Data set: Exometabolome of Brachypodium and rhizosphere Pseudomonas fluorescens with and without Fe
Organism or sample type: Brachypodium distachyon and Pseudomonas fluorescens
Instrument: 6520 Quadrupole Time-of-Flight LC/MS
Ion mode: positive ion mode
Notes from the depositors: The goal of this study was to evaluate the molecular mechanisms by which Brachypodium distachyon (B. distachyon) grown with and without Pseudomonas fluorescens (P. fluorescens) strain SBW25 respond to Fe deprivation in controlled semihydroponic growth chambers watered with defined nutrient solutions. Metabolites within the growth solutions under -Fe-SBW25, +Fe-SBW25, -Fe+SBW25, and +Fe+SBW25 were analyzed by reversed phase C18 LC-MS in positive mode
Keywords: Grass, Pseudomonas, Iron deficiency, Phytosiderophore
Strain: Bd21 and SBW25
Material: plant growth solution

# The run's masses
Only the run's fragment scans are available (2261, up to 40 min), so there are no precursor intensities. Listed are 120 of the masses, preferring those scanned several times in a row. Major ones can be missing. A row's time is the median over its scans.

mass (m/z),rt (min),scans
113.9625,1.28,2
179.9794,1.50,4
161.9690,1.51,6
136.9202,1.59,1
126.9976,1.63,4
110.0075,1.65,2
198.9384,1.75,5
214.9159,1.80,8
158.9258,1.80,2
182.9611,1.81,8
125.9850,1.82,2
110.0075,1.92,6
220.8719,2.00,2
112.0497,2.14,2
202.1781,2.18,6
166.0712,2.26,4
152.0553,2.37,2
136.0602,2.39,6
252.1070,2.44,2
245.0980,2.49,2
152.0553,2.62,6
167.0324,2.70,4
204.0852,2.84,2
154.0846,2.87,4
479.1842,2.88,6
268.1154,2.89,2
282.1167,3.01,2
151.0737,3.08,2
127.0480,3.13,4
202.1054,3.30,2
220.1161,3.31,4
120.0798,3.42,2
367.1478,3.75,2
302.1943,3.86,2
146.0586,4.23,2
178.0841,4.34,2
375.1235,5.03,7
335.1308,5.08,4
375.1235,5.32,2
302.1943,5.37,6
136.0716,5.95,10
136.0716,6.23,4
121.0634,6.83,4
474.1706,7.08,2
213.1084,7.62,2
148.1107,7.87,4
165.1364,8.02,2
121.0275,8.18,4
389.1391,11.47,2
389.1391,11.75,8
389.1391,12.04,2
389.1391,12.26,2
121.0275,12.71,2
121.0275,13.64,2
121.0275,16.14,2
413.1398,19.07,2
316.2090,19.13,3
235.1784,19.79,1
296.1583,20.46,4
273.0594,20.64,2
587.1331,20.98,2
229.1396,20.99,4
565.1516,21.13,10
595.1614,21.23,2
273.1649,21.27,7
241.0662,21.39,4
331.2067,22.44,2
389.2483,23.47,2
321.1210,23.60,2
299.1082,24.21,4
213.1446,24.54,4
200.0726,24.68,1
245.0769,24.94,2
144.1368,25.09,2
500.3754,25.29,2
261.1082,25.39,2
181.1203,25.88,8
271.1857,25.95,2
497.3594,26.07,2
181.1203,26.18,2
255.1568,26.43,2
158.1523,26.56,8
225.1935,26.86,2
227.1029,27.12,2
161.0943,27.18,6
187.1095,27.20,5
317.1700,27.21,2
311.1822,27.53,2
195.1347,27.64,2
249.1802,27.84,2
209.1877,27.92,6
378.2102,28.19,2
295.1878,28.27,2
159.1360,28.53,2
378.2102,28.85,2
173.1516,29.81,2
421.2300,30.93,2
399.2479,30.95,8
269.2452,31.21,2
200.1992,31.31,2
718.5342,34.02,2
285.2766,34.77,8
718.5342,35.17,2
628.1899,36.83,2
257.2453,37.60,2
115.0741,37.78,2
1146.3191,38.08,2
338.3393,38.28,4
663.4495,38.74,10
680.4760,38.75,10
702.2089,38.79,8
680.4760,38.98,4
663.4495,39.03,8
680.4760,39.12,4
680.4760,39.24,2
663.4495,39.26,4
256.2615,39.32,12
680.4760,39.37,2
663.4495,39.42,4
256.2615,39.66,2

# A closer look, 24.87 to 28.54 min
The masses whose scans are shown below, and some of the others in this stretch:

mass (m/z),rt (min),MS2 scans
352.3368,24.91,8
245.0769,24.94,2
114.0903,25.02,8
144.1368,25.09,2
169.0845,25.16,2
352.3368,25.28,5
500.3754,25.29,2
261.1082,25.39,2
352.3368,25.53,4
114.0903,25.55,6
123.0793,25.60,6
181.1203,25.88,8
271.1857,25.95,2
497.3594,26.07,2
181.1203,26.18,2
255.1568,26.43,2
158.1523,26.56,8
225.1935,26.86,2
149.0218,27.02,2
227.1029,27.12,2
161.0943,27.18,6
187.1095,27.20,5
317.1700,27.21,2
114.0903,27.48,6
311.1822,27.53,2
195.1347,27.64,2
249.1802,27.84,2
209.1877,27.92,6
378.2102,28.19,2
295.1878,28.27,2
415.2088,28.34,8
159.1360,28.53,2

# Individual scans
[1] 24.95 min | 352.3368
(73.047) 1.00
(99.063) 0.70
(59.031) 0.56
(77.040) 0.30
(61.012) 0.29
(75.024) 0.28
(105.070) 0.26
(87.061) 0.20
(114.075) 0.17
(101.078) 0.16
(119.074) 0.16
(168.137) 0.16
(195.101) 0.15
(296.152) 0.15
Small ions: 105.070 C8H9+.

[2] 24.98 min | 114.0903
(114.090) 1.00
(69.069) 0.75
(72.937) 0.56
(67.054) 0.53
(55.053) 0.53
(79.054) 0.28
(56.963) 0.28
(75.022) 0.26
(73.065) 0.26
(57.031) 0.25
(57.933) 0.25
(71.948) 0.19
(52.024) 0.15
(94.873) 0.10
Ion formula C6H12NO+; adduct and structure open.
Fragment ions: 114.090 C6H12NO+ precursor | 79.054 C6H7+ loss of H2O + NH3 | 73.065 C4H9O+ loss of C2H3N | 69.069 C5H9+ loss of CH3NO | 67.054 C5H7+ loss of CH5NO | 55.053 C4H7+ loss of C2H5NO

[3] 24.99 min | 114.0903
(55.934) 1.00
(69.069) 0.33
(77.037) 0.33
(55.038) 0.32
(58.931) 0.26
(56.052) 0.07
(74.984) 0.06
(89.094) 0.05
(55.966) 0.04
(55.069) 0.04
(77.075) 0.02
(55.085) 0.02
Ion formula probably C6H12NO+. Some main peaks are unassigned, so the spectrum may be mixed.

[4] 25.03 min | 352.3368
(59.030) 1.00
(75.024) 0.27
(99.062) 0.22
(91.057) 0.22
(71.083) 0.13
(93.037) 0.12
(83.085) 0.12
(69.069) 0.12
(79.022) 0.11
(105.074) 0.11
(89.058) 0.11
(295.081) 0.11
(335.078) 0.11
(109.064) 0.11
Small ions: 109.064 C7H9O+, 83.085 C6H11+, 69.069 C5H9+.

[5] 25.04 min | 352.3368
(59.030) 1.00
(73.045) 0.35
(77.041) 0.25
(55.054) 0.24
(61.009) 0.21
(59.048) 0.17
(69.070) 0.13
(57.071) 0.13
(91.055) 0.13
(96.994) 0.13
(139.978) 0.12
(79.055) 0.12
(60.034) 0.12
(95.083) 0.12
Small ions: 69.070 C5H9+, 55.054 C4H7+.

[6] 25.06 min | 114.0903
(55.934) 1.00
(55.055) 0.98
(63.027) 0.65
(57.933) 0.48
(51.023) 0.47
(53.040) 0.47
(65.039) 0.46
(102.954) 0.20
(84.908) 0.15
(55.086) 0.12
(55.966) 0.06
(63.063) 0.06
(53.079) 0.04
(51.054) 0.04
Ion formula probably C6H12NO+. A better scan would help confirm this. Some main peaks are unassigned, so the spectrum may be mixed.

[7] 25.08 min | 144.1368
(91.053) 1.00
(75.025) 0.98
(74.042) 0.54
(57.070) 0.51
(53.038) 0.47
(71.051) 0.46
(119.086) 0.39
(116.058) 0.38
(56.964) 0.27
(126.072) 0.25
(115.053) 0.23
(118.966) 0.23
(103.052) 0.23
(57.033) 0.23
Ion formula probably C8H18NO+. Some main peaks are unassigned, so the spectrum may be mixed.

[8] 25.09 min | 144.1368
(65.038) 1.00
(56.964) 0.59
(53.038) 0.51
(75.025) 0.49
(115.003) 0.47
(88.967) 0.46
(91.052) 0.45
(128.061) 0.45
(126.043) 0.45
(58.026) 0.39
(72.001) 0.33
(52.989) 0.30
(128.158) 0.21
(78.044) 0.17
Ion formula probably C8H18NO+. Some main peaks are unassigned, so the spectrum may be mixed.

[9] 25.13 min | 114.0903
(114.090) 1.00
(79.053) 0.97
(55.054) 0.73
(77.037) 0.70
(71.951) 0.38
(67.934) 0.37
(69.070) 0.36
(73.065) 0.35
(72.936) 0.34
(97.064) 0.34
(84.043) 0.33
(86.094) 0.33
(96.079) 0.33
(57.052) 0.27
Ion formula C6H12NO+; adduct and structure open.

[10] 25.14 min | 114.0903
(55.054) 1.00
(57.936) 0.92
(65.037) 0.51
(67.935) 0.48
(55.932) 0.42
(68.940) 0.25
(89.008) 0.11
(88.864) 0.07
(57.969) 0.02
Ion formula C6H12NO+; adduct and structure open. A better scan would help confirm this. Some main peaks are unassigned, so the spectrum may be mixed.

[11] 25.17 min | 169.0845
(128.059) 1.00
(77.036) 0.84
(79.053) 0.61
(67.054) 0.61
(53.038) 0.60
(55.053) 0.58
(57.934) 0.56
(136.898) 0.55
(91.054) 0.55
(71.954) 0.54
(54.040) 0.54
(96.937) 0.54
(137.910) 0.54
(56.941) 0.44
Ion formula probably C9H13O3+. Some main peaks are unassigned, so the spectrum may be mixed.

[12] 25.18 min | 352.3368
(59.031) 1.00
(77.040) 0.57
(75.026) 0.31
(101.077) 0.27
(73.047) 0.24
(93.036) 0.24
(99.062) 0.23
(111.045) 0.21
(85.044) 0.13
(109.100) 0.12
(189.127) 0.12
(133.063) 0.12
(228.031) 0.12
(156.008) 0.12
Small ions: 109.100 C8H13+.

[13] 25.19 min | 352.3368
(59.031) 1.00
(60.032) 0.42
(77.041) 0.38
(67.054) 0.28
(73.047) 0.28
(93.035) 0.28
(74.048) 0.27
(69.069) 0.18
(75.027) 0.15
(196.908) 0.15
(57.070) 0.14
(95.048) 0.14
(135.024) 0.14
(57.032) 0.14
Small ions: 69.069 C5H9+, 67.054 C5H7+, 57.070 C4H9+, 57.032 C3H5O+.

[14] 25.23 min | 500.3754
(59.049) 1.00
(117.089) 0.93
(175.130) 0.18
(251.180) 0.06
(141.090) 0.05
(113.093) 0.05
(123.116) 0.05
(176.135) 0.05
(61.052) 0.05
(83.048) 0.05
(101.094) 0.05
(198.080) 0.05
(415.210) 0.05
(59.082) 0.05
Tentatively PPG (8), CC(O)COC(C)COC(C)COC(C)COC(C)COC(C)COC(C)COC(C)CO (C24H50O9, [M+NH4]+).
Fragment ions: 141.090 C8H13O2+ | 123.116 C9H15+ | 117.089 C6H13O2+ | 83.048 C5H7O+ | 59.049 C3H7O+
Chance of each structure for C24H50O9 [M+NH4]+: PPG (8), CC(O)COC(C)COC(C)COC(C)COC(C)COC(C)COC(C)COC(C)CO 0.68 | CC(O)COC(C)COC(C)COC(C)COCC(C)OCC(C)OCC(C)OCC(C)O 0.06 | none of these 0.26

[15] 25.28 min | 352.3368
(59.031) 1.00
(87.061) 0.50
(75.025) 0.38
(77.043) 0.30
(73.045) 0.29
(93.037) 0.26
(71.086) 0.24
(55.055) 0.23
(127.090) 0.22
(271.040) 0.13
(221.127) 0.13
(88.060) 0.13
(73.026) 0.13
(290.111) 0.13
Small ions: 71.086 C5H11+.

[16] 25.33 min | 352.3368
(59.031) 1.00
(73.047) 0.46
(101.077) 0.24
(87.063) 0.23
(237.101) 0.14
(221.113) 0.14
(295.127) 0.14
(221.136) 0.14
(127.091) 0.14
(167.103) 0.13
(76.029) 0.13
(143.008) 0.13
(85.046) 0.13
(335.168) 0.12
No confident match or formula.

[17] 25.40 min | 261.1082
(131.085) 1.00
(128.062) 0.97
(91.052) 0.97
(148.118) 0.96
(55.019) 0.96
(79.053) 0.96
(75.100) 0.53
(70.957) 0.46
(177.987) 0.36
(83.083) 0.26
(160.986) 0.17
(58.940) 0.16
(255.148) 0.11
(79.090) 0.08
Ion formula probably C13H18NaO4+.

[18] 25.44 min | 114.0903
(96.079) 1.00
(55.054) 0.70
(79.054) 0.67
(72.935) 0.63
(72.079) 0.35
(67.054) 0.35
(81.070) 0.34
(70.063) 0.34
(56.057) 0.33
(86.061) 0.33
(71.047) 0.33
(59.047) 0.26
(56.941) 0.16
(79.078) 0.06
Likely formula C6H11NO ([M+H]+, ion C6H12NO+).

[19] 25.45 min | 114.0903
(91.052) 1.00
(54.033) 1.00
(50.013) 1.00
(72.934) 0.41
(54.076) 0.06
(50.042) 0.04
Likely formula C6H11NO ([M+H]+, ion C6H12NO+). Some main peaks are unassigned, so the spectrum may be mixed.

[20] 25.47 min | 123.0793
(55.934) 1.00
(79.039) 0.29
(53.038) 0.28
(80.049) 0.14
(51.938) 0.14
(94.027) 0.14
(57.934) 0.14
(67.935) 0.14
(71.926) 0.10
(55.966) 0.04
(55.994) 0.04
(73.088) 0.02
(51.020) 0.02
Ion formula probably C8H11O+. A better scan would help confirm this. Some main peaks are unassigned, so the spectrum may be mixed.

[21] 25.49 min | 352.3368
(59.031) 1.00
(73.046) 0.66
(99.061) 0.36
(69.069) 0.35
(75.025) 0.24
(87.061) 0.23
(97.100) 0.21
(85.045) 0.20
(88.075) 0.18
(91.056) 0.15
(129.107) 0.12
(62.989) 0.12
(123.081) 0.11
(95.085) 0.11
Small ions: 97.100 C7H13+, 95.085 C7H11+, 88.075 C4H10NO+, 69.069 C5H9+.

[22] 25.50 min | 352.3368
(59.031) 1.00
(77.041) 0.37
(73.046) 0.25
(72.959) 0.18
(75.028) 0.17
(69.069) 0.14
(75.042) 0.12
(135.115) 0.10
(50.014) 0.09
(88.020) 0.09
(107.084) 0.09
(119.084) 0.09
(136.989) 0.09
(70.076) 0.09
Small ions: 119.084 C9H11+, 69.069 C5H9+.

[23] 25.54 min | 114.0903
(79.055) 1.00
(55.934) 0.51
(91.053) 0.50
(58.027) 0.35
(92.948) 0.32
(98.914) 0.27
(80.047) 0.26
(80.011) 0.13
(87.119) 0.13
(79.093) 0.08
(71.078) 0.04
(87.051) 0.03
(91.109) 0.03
Likely formula C6H11NO ([M+H]+, ion C6H12NO+). Some main peaks are unassigned, so the spectrum may be mixed.

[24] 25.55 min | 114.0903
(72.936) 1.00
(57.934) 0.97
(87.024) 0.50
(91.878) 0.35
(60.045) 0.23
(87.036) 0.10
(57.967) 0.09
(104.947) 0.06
Likely formula C6H11NO ([M+H]+, ion C6H12NO+). Some main peaks are unassigned, so the spectrum may be mixed.

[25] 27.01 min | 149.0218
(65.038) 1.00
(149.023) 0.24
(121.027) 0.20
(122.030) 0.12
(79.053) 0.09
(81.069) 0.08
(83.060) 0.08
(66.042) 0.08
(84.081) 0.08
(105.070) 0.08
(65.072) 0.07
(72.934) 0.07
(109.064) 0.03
Ion formula C8H5O3+; adduct and structure open.
Fragment ions: 149.023 C8H5O3+ precursor | 121.027 C7H5O2+ loss of CO | 65.038 C5H5+ loss of C3O3

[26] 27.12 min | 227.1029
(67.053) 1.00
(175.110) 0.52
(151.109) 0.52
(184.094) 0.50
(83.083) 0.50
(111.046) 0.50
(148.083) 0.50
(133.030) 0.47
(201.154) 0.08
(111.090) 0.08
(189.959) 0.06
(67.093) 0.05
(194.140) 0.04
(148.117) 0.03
Ion formula probably C13H16NaO2+. A better scan would help confirm this. Some main peaks are unassigned, so the spectrum may be mixed.

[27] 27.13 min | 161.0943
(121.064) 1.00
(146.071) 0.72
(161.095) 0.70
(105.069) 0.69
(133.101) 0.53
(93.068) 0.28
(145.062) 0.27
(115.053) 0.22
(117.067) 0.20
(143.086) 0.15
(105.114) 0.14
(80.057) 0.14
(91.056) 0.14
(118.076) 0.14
Ion formula C11H13O+; adduct and structure open.
Fragment ions: 161.095 C11H13O+ precursor | 146.071 C10H10O+• | 133.101 C10H13+ loss of CO | 121.064 C8H9O+ loss of C3H4 | 118.076 C9H10+• | 115.053 C9H7+ loss of C2H6O | 105.069 C8H9+ loss of C3H4O | 93.068 C7H9+ loss of C4H4O
Chance of each structure: 2,8-dimethyl-3,4-dihydro-2H-chromen-4-ol, Cc1cccc2c1OC(C)CC2O as [M+H-H2O]+ 0.04 | 2,6-dimethyl-2H-chromene, Cc1ccc2c(c1)C=CC(C)O2 as [M+H]+ 0.03 | 2,7-dimethyl-2H-chromene, Cc1ccc2c(c1)OC(C)C=C2 as [M+H]+ 0.03 | Cc1ccc2c(c1)C(O)C(C)CO2 as [M+H-H2O]+ (in silico) 0.03 | none of these 0.87

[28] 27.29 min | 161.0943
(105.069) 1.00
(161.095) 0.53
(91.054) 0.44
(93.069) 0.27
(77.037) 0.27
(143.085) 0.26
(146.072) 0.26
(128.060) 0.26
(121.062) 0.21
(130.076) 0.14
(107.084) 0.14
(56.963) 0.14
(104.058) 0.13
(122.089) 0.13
Ion formula C11H13O+; adduct and structure open.
Fragment ions: 161.095 C11H13O+ precursor | 146.072 C10H10O+• | 143.085 C11H11+ loss of H2O | 130.076 C10H10+• | 107.084 C8H11+ loss of C3H2O | 105.069 C8H9+ loss of C3H4O | 93.069 C7H9+ loss of C4H4O | 91.054 C7H7+ loss of C4H6O | 77.037 C6H5+ loss of C5H8O

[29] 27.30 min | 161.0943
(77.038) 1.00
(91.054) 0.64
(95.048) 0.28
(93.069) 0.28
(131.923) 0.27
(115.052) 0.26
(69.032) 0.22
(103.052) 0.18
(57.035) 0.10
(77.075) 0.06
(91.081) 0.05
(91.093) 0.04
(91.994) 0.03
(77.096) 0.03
Ion formula C11H13O+; adduct and structure open.
Fragment ions: 115.052 C9H7+ loss of C2H6O | 95.048 C6H7O+ loss of C5H6 | 93.069 C7H9+ loss of C4H4O | 91.054 C7H7+ loss of C4H6O | 77.038 C6H5+ loss of C5H8O

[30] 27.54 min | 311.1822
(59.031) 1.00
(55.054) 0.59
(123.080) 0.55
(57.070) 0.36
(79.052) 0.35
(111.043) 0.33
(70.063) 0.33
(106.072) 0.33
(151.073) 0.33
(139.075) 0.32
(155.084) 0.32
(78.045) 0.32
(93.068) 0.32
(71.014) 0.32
Ion formula probably C17H27O5+. A better scan would help confirm this.

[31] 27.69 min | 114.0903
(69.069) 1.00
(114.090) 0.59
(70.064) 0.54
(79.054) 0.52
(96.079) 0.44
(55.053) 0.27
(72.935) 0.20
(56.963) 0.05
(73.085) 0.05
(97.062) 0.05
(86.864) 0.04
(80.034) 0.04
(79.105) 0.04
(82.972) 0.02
Ion formula C6H12NO+; adduct and structure open.
Fragment ions: 114.090 C6H12NO+ precursor | 96.079 C6H10N+ loss of H2O | 79.054 C6H7+ loss of H2O + NH3 | 70.064 C4H8N+ loss of C2H4O | 69.069 C5H9+ loss of CH3NO | 55.053 C4H7+ loss of C2H5NO

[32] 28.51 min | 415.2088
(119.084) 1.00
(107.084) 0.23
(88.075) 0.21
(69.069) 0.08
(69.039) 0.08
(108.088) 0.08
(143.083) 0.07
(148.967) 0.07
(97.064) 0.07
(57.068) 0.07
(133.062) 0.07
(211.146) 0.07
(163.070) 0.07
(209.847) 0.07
Ion formula C24H31O6+; adduct and structure open.
Fragment ions: 211.146 C16H19+ | 119.084 C9H11+ | 107.084 C8H11+ | 97.064 C6H9O+ | 69.069 C5H9+

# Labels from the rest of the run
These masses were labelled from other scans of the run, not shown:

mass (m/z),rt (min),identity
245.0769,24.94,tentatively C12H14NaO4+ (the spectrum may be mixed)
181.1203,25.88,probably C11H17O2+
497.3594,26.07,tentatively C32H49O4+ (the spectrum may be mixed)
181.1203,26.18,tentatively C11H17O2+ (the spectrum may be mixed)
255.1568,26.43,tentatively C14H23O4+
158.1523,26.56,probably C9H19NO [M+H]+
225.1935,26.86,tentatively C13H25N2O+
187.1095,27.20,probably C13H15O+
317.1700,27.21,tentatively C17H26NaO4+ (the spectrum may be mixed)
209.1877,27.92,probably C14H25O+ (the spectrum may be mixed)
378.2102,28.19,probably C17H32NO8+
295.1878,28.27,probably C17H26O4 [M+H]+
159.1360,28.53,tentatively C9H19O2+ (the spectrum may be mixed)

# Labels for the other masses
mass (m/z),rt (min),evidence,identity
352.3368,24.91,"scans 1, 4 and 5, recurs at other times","unknown (perhaps background, or a peak's tail)"
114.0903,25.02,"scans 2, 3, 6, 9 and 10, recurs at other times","C6H12NO+ (perhaps background, or a peak's tail)"
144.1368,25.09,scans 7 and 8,tentatively C8H18NO+ (the spectrum may be mixed)
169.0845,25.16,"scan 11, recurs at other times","tentatively C9H13O3+ (the spectrum may be mixed) (perhaps background, or a peak's tail)"
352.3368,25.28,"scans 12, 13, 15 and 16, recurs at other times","unknown (perhaps background, or a peak's tail)"
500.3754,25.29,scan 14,"tentatively PPG (8), C24H50O9 [M+NH4]+, usually a lab contaminant"
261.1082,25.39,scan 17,tentatively C13H18NaO4+
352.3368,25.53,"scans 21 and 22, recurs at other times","unknown (perhaps background, or a peak's tail)"
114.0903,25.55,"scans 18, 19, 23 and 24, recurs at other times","probably C6H11NO [M+H]+ (perhaps background, or a peak's tail)"
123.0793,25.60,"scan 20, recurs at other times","tentatively C8H11O+ (the spectrum may be mixed) (perhaps background, or a peak's tail)"
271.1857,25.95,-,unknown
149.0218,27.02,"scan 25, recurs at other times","C8H5O3+ (perhaps background, or a peak's tail)"
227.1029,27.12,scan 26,tentatively C13H16NaO2+ (the spectrum may be mixed)
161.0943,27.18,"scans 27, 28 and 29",C11H13O+
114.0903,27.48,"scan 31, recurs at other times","C6H12NO+ (perhaps background, or a peak's tail)"
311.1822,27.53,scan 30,tentatively C17H27O5+
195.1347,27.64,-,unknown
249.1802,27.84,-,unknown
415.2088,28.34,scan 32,C24H31O6+